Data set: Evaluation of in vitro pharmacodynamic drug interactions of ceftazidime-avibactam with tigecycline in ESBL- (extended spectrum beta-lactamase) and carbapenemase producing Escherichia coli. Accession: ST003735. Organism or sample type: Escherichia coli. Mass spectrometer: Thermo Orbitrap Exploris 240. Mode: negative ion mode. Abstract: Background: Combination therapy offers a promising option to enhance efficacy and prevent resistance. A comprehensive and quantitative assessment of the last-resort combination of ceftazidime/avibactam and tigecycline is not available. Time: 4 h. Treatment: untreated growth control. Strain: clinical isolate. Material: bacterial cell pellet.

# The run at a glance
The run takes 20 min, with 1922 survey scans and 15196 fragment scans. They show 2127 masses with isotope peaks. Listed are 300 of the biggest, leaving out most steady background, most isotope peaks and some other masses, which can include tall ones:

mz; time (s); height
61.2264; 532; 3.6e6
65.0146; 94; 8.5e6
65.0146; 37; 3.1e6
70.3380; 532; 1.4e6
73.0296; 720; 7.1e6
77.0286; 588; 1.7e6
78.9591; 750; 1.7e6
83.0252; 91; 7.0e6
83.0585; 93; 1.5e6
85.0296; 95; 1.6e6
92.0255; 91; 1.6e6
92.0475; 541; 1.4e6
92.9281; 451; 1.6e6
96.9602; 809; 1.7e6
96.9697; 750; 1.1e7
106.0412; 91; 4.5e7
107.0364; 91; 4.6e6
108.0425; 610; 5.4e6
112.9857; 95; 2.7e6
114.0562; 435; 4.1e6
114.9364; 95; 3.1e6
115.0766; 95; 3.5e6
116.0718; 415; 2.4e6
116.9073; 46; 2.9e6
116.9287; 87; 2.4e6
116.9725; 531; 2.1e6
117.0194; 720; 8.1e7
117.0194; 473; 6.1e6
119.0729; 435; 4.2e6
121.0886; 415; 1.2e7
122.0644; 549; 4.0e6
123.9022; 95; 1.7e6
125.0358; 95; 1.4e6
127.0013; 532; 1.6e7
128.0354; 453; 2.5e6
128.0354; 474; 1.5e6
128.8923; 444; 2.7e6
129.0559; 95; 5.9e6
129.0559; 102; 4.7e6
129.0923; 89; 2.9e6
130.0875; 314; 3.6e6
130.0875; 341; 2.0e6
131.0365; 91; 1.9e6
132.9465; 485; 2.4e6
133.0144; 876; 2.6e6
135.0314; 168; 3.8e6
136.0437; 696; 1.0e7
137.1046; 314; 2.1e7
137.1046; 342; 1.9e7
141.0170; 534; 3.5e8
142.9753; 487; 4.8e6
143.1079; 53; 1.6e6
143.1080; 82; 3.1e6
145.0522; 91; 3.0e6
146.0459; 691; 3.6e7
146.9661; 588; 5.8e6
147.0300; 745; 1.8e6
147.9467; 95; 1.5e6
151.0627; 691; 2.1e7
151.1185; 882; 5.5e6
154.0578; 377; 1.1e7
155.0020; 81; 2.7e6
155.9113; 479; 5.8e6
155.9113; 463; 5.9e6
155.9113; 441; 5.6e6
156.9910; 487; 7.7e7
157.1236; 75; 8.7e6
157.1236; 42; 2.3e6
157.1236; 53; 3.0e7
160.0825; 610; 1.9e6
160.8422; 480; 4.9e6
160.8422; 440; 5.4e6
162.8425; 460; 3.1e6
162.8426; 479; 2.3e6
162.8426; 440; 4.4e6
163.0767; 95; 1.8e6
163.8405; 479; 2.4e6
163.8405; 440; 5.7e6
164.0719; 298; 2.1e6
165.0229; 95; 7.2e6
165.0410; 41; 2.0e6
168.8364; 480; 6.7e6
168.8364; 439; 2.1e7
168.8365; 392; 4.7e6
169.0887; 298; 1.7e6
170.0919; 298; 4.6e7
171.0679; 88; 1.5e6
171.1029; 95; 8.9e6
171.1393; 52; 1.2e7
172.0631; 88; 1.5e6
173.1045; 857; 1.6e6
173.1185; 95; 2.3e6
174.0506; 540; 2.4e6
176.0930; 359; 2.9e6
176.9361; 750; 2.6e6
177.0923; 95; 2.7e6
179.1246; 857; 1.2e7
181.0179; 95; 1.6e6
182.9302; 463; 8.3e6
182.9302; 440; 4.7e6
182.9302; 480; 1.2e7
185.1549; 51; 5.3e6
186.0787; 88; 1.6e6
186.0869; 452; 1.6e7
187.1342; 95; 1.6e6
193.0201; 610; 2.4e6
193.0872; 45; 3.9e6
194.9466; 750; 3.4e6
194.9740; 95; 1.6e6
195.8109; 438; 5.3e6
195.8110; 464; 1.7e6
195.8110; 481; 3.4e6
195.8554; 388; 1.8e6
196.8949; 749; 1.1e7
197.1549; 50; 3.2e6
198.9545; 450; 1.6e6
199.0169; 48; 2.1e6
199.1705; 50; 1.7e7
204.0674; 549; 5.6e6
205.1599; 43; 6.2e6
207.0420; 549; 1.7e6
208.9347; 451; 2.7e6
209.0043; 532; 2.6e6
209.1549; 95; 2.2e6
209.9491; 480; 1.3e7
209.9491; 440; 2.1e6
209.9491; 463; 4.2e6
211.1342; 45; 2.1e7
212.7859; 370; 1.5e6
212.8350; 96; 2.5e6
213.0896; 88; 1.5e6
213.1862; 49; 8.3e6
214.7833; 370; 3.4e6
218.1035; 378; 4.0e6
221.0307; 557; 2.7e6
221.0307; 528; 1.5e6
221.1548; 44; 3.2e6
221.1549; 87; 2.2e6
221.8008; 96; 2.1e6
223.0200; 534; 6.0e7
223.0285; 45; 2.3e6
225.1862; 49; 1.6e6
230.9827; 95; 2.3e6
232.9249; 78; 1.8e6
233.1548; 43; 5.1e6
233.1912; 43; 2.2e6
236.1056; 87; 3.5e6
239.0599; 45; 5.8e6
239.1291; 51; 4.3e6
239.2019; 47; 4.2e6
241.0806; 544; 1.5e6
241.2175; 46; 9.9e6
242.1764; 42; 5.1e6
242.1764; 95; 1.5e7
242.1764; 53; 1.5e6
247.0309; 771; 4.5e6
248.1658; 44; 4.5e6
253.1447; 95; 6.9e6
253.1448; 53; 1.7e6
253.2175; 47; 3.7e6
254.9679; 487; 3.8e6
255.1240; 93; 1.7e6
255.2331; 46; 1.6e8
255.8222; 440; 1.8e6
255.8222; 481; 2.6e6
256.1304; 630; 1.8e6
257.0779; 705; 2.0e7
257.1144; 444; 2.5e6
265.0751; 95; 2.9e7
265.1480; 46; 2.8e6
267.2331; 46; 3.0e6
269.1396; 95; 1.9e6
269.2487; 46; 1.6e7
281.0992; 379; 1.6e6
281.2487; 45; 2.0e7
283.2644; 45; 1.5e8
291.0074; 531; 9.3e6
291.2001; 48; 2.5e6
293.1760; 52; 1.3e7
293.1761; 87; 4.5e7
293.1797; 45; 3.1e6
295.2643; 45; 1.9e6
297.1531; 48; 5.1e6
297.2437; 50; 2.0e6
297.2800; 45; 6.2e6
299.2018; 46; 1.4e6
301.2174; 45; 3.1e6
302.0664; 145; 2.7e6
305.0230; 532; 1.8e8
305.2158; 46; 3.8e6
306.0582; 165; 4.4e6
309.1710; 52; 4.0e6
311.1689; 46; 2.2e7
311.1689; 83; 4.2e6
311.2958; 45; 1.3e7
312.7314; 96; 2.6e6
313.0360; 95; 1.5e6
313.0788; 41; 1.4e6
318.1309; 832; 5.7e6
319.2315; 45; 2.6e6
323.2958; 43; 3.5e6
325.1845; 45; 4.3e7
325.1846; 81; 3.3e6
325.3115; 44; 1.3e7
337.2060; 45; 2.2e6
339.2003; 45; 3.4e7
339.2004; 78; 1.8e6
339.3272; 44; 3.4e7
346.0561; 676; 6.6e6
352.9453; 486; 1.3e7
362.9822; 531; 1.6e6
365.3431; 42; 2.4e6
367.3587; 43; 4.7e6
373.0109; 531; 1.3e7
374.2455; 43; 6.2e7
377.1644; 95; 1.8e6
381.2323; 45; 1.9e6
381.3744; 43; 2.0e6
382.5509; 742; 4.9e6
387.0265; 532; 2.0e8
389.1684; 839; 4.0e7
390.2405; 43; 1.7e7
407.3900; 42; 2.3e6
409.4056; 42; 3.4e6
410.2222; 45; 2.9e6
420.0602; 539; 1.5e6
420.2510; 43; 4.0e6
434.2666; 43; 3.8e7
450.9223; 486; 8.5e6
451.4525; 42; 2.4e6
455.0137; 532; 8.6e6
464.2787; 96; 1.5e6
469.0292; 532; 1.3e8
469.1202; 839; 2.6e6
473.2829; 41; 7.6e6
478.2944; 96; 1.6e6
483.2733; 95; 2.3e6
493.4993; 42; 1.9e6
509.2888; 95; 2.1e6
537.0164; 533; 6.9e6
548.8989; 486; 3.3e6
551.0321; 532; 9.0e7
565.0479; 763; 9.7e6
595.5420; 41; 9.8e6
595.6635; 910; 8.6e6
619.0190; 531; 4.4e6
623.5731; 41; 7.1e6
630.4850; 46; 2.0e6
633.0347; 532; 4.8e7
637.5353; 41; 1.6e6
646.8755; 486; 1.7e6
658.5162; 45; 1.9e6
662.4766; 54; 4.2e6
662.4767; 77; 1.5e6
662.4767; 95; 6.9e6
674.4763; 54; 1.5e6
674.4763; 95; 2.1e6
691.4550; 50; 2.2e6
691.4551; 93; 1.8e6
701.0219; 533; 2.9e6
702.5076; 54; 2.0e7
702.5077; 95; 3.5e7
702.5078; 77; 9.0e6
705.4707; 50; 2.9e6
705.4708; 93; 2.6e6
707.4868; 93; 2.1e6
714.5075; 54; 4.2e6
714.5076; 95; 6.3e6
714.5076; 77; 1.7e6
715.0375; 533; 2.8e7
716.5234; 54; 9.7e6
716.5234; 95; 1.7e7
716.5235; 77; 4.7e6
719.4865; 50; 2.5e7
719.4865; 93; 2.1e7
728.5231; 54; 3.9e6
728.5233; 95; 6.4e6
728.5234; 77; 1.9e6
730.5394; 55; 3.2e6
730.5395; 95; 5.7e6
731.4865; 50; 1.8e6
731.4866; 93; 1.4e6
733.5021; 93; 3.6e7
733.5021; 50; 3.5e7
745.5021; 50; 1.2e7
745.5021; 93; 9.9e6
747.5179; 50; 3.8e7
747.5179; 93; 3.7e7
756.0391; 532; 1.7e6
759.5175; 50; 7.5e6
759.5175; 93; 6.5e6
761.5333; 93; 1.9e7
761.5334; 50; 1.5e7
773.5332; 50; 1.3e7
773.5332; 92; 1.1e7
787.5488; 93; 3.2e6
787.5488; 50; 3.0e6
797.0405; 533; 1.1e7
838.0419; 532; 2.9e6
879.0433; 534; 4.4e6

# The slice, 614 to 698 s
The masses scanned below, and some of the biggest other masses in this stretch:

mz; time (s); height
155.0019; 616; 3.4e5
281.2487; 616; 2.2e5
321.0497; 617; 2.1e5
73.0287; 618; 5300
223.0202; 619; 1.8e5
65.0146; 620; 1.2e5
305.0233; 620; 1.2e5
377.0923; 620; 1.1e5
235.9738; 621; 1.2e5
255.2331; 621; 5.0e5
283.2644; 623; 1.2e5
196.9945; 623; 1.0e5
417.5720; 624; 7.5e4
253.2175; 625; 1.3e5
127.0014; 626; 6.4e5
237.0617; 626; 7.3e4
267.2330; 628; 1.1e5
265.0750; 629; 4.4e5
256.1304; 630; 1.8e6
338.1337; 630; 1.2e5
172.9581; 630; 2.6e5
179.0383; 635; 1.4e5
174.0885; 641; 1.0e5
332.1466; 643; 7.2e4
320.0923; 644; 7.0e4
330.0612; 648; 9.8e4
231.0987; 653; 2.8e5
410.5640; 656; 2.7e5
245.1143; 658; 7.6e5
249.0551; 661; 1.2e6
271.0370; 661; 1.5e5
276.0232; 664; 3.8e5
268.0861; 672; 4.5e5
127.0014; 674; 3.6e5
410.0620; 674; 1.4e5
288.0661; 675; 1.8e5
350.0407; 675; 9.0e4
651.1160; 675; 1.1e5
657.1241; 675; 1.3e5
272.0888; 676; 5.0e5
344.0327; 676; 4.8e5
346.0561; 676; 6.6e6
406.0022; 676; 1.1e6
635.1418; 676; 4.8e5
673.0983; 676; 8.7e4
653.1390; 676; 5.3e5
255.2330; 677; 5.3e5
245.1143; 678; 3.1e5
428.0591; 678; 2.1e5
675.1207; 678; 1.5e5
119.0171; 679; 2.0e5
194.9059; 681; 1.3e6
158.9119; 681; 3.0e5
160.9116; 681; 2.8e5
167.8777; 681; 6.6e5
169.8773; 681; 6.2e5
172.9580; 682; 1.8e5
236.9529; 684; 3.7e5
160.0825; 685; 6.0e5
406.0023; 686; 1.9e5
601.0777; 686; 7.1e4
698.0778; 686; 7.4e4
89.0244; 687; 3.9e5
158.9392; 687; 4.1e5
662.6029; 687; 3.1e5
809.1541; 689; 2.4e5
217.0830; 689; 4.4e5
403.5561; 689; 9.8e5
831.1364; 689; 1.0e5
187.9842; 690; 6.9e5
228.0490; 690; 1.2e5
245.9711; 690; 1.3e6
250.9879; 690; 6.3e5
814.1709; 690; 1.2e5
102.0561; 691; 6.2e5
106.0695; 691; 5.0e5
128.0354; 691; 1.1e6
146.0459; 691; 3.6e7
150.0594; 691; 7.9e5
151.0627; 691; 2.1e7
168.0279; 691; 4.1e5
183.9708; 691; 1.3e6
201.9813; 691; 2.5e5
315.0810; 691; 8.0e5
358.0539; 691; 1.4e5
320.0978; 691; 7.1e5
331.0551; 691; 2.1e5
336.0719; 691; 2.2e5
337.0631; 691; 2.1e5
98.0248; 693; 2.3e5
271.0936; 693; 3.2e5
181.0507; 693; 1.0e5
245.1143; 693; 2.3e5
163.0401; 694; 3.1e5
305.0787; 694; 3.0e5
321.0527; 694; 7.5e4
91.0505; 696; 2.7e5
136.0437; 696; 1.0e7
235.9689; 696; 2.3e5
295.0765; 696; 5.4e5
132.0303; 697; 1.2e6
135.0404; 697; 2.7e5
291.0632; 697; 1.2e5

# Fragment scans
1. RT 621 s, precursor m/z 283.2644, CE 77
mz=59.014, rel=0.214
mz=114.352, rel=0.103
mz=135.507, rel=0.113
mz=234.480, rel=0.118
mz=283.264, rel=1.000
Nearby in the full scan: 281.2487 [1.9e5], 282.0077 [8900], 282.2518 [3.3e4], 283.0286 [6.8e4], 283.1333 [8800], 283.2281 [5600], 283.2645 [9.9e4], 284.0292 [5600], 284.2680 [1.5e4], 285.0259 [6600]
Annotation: Composition C18H35O2-; not identified further. A better scan would help confirm this.

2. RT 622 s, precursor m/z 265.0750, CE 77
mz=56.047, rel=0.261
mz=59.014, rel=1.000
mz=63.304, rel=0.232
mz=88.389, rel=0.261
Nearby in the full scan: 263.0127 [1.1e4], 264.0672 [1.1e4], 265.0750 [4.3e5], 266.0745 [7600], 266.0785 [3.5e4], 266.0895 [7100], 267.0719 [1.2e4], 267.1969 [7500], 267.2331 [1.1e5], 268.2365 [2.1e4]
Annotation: Ion formula probably C10H17O6S-. A better scan would help confirm this. (p = 0.80).
Annotated peaks:
- 59.014 C2H3O2-

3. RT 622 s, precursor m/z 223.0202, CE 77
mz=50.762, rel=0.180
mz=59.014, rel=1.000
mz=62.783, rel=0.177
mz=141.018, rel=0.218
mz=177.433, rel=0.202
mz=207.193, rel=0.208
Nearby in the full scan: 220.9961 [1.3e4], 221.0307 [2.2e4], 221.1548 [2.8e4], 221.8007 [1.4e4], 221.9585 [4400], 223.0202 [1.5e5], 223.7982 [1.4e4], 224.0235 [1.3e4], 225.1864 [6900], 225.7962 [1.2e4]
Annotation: Probably not a sample metabolite as such: salt cluster ion, C6H9O6Na2-. (p = 0.97)

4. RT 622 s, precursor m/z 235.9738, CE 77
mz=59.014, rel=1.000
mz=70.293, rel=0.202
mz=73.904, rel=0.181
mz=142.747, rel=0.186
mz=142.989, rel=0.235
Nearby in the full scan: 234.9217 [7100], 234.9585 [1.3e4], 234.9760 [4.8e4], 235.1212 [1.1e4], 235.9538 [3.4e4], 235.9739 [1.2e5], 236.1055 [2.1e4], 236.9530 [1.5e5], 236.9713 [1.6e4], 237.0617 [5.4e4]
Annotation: Reads as inorganic or metal-containing ion. A better scan would help confirm this. (p = 0.78)

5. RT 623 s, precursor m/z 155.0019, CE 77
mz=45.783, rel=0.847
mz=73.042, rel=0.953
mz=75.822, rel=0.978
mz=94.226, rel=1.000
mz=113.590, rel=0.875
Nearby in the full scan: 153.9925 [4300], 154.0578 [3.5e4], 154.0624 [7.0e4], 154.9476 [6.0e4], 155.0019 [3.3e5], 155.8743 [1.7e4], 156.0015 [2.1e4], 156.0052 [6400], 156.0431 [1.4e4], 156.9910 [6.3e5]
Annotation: Ion formula probably C3H7O5S-. A better scan would help confirm this. Much of the strong signal is not assigned to this ion.

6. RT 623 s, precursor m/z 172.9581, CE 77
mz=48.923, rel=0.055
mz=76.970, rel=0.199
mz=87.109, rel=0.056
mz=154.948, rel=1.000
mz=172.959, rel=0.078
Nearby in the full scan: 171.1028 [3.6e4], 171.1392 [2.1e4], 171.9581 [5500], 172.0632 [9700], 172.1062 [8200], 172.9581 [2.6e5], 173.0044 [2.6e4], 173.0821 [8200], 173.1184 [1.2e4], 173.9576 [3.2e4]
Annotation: Reads as inorganic or metal-containing ion. (p = 0.65)

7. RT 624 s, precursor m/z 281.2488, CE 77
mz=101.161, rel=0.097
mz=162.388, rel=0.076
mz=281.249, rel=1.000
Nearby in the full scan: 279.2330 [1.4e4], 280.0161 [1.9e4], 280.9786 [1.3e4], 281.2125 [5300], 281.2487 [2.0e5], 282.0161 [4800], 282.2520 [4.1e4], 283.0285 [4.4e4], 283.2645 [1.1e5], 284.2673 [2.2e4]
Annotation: Composition C18H33O2-; not identified further. A better scan would help confirm this.

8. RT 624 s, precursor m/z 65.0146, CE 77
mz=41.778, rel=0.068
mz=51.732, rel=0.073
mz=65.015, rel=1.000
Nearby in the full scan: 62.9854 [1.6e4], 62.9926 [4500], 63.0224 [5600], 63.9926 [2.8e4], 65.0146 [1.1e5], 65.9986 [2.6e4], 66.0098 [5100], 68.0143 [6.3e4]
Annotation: Ion formula probably C3HN2-. A better scan would help confirm this.

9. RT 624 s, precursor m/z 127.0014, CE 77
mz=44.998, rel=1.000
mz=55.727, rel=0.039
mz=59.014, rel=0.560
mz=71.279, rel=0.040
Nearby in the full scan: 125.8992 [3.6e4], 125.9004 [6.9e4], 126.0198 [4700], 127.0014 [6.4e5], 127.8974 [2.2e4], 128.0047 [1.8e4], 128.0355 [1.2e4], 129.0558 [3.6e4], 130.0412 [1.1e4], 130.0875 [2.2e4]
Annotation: Probably not a sample metabolite as such: salt cluster ion, C3H4O4Na-. (p = 0.97)

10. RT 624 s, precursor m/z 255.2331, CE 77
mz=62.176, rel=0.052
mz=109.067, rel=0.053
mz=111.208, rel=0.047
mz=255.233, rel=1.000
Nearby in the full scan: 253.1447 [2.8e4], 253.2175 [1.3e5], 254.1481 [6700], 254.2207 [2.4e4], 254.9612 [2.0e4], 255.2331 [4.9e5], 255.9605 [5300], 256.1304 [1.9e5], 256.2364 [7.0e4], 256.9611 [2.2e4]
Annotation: Ion formula probably C16H31O2-. A better scan would help confirm this.

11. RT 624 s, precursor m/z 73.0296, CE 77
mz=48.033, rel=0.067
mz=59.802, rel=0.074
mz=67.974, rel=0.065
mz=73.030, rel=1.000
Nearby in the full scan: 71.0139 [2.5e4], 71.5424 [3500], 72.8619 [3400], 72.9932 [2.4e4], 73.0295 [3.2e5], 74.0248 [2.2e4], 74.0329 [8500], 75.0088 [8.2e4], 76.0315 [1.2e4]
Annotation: Composition C3H5O2-; not identified further. A better scan would help confirm this.

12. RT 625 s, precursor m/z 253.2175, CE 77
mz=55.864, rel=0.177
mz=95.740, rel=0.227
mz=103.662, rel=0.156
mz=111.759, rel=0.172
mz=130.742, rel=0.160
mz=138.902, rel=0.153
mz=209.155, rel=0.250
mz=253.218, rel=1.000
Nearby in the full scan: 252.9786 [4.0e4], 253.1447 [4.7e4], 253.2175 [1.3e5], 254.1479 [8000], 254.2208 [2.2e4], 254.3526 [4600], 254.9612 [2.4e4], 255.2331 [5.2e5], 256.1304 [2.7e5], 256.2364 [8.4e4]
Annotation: Composition C16H29O2-; not identified further. A better scan would help confirm this.

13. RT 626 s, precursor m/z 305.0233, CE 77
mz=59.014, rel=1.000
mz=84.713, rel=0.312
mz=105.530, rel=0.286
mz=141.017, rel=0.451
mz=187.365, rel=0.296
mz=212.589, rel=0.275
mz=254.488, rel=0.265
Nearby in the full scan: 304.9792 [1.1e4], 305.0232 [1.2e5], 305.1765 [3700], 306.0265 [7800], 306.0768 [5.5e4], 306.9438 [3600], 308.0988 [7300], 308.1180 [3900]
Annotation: Probably not a sample metabolite as such: salt cluster ion, C8H12O8Na3-. (p = 0.97)

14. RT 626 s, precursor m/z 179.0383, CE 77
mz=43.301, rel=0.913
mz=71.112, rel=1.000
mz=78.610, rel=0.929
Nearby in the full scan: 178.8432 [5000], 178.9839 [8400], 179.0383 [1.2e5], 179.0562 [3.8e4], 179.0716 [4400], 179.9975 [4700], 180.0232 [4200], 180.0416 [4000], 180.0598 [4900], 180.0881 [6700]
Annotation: Ion formula probably C6H11O4S-. A better scan would help confirm this. Much of the strong signal is not assigned to this ion.

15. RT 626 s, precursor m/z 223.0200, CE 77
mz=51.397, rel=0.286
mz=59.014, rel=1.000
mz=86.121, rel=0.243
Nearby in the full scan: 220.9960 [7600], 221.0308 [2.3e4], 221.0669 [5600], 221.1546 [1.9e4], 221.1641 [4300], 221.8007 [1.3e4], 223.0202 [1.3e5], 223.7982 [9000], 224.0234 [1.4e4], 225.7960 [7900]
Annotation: Probably not a sample metabolite as such: salt cluster ion, C6H9O6Na2-. A better scan would help confirm this. (p = 0.95)

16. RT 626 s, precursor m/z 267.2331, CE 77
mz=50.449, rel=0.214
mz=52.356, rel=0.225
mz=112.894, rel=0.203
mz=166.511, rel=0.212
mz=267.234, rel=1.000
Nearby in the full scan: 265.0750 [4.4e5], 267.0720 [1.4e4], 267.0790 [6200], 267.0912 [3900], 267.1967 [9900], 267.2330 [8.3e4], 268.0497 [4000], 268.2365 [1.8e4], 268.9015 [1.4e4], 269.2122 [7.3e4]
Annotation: Composition C17H31O2-; not identified further. A better scan would help confirm this.

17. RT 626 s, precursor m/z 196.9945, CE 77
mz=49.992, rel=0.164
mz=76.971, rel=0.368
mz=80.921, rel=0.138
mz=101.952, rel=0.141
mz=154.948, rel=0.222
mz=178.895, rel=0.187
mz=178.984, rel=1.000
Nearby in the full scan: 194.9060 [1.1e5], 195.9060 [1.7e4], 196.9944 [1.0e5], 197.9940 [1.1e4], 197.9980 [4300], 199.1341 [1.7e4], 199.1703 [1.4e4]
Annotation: Reads as inorganic or metal-containing ion. (p = 0.80)

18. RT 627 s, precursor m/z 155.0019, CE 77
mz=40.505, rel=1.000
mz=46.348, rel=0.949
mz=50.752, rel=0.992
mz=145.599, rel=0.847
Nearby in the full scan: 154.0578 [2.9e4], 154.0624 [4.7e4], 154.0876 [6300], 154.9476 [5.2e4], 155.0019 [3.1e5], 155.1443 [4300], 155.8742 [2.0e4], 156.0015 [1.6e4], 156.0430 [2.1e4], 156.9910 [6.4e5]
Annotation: Ion formula probably C3H7O5S-. A better scan would help confirm this.

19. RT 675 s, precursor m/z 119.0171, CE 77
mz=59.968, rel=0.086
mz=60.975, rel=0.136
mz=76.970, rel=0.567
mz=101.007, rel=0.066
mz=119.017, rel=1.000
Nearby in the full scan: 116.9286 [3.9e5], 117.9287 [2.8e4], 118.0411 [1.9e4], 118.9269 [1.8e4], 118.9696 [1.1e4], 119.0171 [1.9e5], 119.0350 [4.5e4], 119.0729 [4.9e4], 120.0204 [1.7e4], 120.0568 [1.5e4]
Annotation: Ion formula probably C4H7O2S-. (p = 0.51).
Annotated peaks:
- 60.975 CHOS- loss of C3H6O
- 76.970 CHO2S- loss of C3H6
- 101.007 C4H5OS- loss of H2O
- 119.017 precursor

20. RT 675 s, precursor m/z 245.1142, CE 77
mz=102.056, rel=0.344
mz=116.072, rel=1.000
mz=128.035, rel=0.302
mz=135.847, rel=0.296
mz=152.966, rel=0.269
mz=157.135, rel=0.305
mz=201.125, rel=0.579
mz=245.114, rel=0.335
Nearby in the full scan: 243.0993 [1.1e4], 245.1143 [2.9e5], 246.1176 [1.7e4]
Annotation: [M-H]- of C10H18N2O5; probably Val-Glu, CC(C)C(N)C(=O)NC(CCC(=O)O)C(=O)O or a near isomer. (p = 0.76).
Annotated peaks:
- 102.056 C4H8NO2-
- 116.072 C5H10NO2-
- 128.035 C5H6NO3-
- 157.135 C8H17N2O- loss of C2O4
- 201.125 C9H17N2O3- loss of CO2
- 245.114 precursor

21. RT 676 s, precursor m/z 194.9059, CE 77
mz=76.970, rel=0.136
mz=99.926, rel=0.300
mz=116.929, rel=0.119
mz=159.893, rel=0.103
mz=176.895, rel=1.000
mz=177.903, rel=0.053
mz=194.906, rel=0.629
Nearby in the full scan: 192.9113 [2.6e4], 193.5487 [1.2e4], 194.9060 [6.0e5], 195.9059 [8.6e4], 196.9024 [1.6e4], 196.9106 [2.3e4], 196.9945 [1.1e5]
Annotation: Reads as inorganic or metal-containing ion. (p = 0.80)

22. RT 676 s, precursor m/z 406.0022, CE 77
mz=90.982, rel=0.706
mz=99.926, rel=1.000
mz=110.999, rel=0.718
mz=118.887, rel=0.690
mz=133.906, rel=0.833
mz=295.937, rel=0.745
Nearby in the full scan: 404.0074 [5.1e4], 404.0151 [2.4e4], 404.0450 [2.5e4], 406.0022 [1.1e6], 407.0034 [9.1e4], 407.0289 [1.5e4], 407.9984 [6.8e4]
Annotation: Reads as inorganic or metal-containing ion. (p = 0.65)

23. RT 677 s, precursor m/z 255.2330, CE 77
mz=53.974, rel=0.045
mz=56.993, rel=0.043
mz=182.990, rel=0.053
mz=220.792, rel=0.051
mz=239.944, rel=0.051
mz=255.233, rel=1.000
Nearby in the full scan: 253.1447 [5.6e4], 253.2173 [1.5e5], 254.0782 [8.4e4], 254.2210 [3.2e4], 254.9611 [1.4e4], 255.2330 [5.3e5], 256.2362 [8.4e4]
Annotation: Ion formula probably C16H31O2-.

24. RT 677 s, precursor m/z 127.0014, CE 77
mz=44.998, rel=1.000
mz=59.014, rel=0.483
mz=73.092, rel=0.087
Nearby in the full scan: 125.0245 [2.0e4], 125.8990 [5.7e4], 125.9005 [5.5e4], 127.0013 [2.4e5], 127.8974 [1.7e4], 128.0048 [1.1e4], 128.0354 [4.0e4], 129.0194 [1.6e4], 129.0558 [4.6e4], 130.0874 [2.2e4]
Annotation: Probably not a sample metabolite as such: salt cluster ion, C3H4O4Na-. A better scan would help confirm this. (p = 0.94)

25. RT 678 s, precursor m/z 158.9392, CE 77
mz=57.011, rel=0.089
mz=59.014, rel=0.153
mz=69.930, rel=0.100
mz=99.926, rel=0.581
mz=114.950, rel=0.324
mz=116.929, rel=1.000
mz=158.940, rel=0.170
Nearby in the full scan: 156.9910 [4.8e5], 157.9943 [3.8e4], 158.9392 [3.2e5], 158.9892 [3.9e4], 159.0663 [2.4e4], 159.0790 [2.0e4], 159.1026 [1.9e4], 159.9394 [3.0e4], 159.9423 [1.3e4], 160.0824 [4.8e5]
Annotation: Reads as inorganic or metal-containing ion. (p = 0.80)

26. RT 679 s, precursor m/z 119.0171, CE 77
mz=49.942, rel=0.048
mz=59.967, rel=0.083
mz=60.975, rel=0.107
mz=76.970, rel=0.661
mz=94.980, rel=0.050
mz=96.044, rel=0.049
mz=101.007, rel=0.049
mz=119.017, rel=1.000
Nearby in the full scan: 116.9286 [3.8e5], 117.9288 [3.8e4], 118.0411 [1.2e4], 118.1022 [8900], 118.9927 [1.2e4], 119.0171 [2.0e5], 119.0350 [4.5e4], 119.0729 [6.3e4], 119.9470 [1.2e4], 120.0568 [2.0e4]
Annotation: Ion formula probably C4H7O2S-. (p = 0.51).
Annotated peaks:
- 60.975 CHOS- loss of C3H6O
- 76.970 CHO2S- loss of C3H6
- 101.007 C4H5OS- loss of H2O
- 119.017 precursor

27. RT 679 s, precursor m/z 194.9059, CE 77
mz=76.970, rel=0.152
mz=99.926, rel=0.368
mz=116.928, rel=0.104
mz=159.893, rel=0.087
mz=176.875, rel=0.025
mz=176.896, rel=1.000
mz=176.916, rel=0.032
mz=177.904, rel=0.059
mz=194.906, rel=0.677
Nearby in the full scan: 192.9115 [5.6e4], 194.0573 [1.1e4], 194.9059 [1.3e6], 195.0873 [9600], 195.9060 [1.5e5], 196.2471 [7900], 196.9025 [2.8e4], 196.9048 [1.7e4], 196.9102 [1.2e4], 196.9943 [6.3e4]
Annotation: Reads as inorganic or metal-containing ion. (p = 0.80)

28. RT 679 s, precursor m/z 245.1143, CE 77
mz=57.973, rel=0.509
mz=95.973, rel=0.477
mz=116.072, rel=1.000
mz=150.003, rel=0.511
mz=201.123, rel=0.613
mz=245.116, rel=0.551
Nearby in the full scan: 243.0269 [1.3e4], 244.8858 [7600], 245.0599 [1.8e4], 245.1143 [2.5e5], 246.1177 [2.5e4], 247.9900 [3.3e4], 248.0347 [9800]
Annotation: Ion formula probably C10H17N2O5-.

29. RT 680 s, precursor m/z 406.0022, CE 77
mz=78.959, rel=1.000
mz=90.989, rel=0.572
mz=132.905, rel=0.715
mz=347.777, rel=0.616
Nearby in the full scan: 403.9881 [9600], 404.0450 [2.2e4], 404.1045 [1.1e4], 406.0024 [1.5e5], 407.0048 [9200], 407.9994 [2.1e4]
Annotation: Reads as inorganic or metal-containing ion. (p = 0.65)

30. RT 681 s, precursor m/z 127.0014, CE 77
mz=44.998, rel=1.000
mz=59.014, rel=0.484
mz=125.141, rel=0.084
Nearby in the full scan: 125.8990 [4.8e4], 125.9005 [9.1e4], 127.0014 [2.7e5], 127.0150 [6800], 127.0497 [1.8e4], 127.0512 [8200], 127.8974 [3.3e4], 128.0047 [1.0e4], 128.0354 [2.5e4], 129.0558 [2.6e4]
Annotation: Probably not a sample metabolite as such: salt cluster ion, C3H4O4Na-. (p = 0.97)

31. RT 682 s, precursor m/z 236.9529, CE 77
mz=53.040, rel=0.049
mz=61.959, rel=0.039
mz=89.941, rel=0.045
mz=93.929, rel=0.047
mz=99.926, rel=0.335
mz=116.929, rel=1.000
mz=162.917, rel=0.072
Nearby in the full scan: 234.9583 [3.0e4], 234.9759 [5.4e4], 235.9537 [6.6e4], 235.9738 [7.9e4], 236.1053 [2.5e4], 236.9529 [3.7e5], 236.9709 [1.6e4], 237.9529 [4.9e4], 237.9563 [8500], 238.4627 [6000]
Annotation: Reads as inorganic or metal-containing ion. A better scan would help confirm this. (p = 0.78)

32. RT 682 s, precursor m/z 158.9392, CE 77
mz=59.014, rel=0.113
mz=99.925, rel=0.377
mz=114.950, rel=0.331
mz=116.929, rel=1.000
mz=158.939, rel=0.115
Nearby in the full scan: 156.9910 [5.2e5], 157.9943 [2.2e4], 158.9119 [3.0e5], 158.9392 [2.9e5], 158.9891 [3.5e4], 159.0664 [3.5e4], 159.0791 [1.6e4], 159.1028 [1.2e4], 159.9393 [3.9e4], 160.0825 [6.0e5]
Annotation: Reads as inorganic or metal-containing ion. (p = 0.80) The spectrum may be mixed.

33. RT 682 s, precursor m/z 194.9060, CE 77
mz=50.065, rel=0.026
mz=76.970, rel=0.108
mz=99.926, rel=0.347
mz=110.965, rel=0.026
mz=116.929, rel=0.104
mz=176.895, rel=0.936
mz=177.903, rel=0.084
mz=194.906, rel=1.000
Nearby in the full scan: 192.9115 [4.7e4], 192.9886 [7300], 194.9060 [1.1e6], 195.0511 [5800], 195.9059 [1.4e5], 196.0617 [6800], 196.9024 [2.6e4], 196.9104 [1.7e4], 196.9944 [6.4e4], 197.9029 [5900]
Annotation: Reads as inorganic or metal-containing ion. (p = 0.80)

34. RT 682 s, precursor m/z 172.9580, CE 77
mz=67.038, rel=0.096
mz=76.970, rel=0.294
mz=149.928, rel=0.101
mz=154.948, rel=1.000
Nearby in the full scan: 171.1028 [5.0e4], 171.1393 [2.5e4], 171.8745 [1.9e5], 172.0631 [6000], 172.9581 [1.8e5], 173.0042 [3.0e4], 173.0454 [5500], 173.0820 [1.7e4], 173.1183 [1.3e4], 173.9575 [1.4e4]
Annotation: Ion formula probably C2H5O5S2-. A better scan would help confirm this. (p = 0.83).
Annotated peaks:
- 76.970 CHO2S- loss of CH4O3S
- 154.948 C2H3O4S2- loss of H2O

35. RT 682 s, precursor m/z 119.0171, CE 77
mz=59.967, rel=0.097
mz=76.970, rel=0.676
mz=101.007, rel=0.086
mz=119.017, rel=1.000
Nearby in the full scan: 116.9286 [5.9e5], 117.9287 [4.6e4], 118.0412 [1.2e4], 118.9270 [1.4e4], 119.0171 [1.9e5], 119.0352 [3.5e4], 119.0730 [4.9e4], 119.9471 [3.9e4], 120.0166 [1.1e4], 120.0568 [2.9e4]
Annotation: Ion formula probably C4H7O2S-. (p = 0.51).
Annotated peaks:
- 76.970 CHO2S- loss of C3H6
- 101.007 C4H5OS- loss of H2O
- 119.017 precursor

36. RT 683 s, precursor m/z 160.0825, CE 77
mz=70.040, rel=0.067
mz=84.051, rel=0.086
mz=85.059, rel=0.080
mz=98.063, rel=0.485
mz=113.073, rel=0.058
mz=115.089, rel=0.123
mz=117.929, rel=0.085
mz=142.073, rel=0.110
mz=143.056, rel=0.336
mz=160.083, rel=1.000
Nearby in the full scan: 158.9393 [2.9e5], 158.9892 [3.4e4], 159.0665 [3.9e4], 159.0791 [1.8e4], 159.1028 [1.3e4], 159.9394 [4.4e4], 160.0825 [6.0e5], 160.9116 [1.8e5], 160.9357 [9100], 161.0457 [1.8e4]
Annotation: Precursor loses NH3 to 143.056, H2O to 142.073.

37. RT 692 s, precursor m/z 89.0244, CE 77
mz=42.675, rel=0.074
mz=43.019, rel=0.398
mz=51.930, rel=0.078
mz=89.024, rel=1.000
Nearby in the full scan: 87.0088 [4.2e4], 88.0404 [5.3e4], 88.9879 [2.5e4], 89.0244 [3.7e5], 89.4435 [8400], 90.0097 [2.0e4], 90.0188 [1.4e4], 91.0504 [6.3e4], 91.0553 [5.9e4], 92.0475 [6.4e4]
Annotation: Composition C3H5O3-; not identified further. A better scan would help confirm this. (p = 0.98).
Annotated peaks:
- 43.019 C2H3O- loss of CH2O2
- 89.024 precursor

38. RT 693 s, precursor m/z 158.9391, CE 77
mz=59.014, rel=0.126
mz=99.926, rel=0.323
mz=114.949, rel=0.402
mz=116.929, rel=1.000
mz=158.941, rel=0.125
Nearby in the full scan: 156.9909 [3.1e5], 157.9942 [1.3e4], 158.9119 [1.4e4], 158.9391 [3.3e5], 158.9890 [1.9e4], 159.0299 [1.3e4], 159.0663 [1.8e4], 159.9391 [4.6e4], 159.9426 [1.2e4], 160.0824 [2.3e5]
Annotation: Reads as inorganic or metal-containing ion. (p = 0.80)

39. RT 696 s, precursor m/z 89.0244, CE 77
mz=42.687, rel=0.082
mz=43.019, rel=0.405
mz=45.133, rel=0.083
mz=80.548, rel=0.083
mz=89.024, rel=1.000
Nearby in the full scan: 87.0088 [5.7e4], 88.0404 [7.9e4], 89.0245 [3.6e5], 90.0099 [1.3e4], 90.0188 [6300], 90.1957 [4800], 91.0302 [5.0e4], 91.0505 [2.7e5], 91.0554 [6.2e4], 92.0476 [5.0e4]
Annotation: Composition C3H5O3-; not identified further. A better scan would help confirm this. (p = 0.98).
Annotated peaks:
- 43.019 C2H3O- loss of CH2O2
- 89.024 precursor

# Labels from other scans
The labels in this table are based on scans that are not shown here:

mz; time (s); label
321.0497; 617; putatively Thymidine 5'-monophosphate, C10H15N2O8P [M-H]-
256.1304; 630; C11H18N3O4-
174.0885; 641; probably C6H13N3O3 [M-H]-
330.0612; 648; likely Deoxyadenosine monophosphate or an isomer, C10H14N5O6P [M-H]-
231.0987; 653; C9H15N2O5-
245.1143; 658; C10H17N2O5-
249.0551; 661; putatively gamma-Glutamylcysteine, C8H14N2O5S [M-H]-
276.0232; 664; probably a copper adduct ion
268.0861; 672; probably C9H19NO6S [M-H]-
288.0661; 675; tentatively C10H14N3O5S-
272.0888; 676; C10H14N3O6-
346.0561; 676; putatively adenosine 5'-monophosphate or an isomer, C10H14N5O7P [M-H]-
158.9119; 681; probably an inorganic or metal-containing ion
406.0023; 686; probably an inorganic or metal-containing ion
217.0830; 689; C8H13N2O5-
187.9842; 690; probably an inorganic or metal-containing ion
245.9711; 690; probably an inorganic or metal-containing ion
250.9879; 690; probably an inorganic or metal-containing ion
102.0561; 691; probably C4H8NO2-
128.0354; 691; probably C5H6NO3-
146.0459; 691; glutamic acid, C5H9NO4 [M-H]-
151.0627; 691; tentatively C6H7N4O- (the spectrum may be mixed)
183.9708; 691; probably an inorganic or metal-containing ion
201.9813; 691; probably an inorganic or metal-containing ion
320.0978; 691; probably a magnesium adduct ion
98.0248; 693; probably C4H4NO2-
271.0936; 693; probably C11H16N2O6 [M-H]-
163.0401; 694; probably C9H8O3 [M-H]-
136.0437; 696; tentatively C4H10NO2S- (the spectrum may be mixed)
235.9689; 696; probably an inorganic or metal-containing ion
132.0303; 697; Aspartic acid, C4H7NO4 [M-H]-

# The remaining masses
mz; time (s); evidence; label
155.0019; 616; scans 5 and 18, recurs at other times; tentatively C3H7O5S- (the spectrum may be mixed) (perhaps background, or a peak's tail)
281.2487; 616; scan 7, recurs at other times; probably C18H33O2- (perhaps background, or a peak's tail)
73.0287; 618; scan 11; probably C3H5O2-
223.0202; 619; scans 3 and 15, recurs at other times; probably a salt cluster ion (perhaps background, or a peak's tail)
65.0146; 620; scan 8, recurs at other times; tentatively C3HN2- (perhaps background, or a peak's tail)
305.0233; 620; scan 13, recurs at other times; probably a salt cluster ion (perhaps background, or a peak's tail)
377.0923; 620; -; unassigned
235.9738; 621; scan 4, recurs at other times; probably an inorganic or metal-containing ion (perhaps background, or a peak's tail)
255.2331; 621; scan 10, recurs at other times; tentatively C16H31O2- (perhaps background, or a peak's tail)
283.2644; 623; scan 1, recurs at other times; probably C18H35O2- (perhaps background, or a peak's tail)
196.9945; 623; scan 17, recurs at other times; probably an inorganic or metal-containing ion (perhaps background, or a peak's tail)
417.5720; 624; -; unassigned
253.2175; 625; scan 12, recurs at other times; probably C16H29O2- (perhaps background, or a peak's tail)
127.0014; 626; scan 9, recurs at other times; probably a salt cluster ion (perhaps background, or a peak's tail)
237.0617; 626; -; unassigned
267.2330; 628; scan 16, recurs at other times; probably C17H31O2- (perhaps background, or a peak's tail)
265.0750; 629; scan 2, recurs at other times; tentatively C10H17O6S- (perhaps background, or a peak's tail)
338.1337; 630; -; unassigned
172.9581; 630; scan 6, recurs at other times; probably an inorganic or metal-containing ion (perhaps background, or a peak's tail)
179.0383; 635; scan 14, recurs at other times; tentatively C6H11O4S- (the spectrum may be mixed) (perhaps background, or a peak's tail)
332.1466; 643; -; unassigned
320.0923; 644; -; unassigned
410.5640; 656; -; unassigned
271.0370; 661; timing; probably [M+Na-2H]- of the molecule that gives 249.0551 (putatively gamma-Glutamylcysteine)
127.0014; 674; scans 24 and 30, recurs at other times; probably a salt cluster ion (perhaps background, or a peak's tail)
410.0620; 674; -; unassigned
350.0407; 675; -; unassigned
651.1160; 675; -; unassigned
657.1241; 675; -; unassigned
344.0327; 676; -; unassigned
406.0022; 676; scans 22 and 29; probably an inorganic or metal-containing ion
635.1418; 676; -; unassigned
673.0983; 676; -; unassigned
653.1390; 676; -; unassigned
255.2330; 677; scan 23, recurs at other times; tentatively C16H31O2- (perhaps background, or a peak's tail)
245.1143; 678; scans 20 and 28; likely Val-Glu or an isomer, C10H18N2O5 [M-H]-
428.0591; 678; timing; probably [M-H+CH3COONa]- of the molecule that gives 346.0561 (putatively adenosine 5'-monophosphate or an isomer)
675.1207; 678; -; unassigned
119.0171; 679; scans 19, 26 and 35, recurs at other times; tentatively C4H7O2S- (perhaps background, or a peak's tail)
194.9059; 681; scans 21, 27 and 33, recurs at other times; probably an inorganic or metal-containing ion (perhaps background, or a peak's tail)
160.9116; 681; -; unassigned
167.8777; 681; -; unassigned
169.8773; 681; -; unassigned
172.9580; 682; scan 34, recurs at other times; tentatively C2H5O5S2- (perhaps background, or a peak's tail)
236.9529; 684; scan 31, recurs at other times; probably an inorganic or metal-containing ion (perhaps background, or a peak's tail)
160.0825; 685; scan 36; unassigned
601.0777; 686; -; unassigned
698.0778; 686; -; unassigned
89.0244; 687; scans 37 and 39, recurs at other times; probably C3H5O3- (perhaps background, or a peak's tail)
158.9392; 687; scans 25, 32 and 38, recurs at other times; probably an inorganic or metal-containing ion (perhaps background, or a peak's tail)
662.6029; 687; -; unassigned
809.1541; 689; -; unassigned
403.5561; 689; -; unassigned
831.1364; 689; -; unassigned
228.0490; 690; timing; probably [M-H+CH3COONa]- of the molecule that gives 146.0459 (glutamic acid)
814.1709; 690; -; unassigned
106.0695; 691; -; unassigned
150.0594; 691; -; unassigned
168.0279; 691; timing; probably [M+Na-2H]- of the molecule that gives 146.0459 (glutamic acid)
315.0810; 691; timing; probably [2M+Na-2H]- of the molecule that gives 146.0459 (glutamic acid)
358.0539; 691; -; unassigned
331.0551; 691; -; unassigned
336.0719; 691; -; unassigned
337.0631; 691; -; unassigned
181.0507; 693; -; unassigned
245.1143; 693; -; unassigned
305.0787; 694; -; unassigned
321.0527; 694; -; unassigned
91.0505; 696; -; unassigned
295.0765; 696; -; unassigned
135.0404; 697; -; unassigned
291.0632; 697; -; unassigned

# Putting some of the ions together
- At 661 s, 2 masses probably come from one molecule, putatively gamma-Glutamylcysteine (C8H14N2O5S): 249.0551 [M-H]- and 271.0370 [M+Na-2H]-.
- At 676 s, 2 masses probably come from one molecule, putatively adenosine 5'-monophosphate or an isomer (C10H14N5O7P): 346.0561 [M-H]- and 428.0591 [M-H+CH3COONa]-.
- At 691 s, 4 masses probably come from one molecule, glutamic acid (C5H9NO4): 146.0459 [M-H]-, 168.0279 [M+Na-2H]-, 228.0490 [M-H+CH3COONa]- and 315.0810 [2M+Na-2H]-.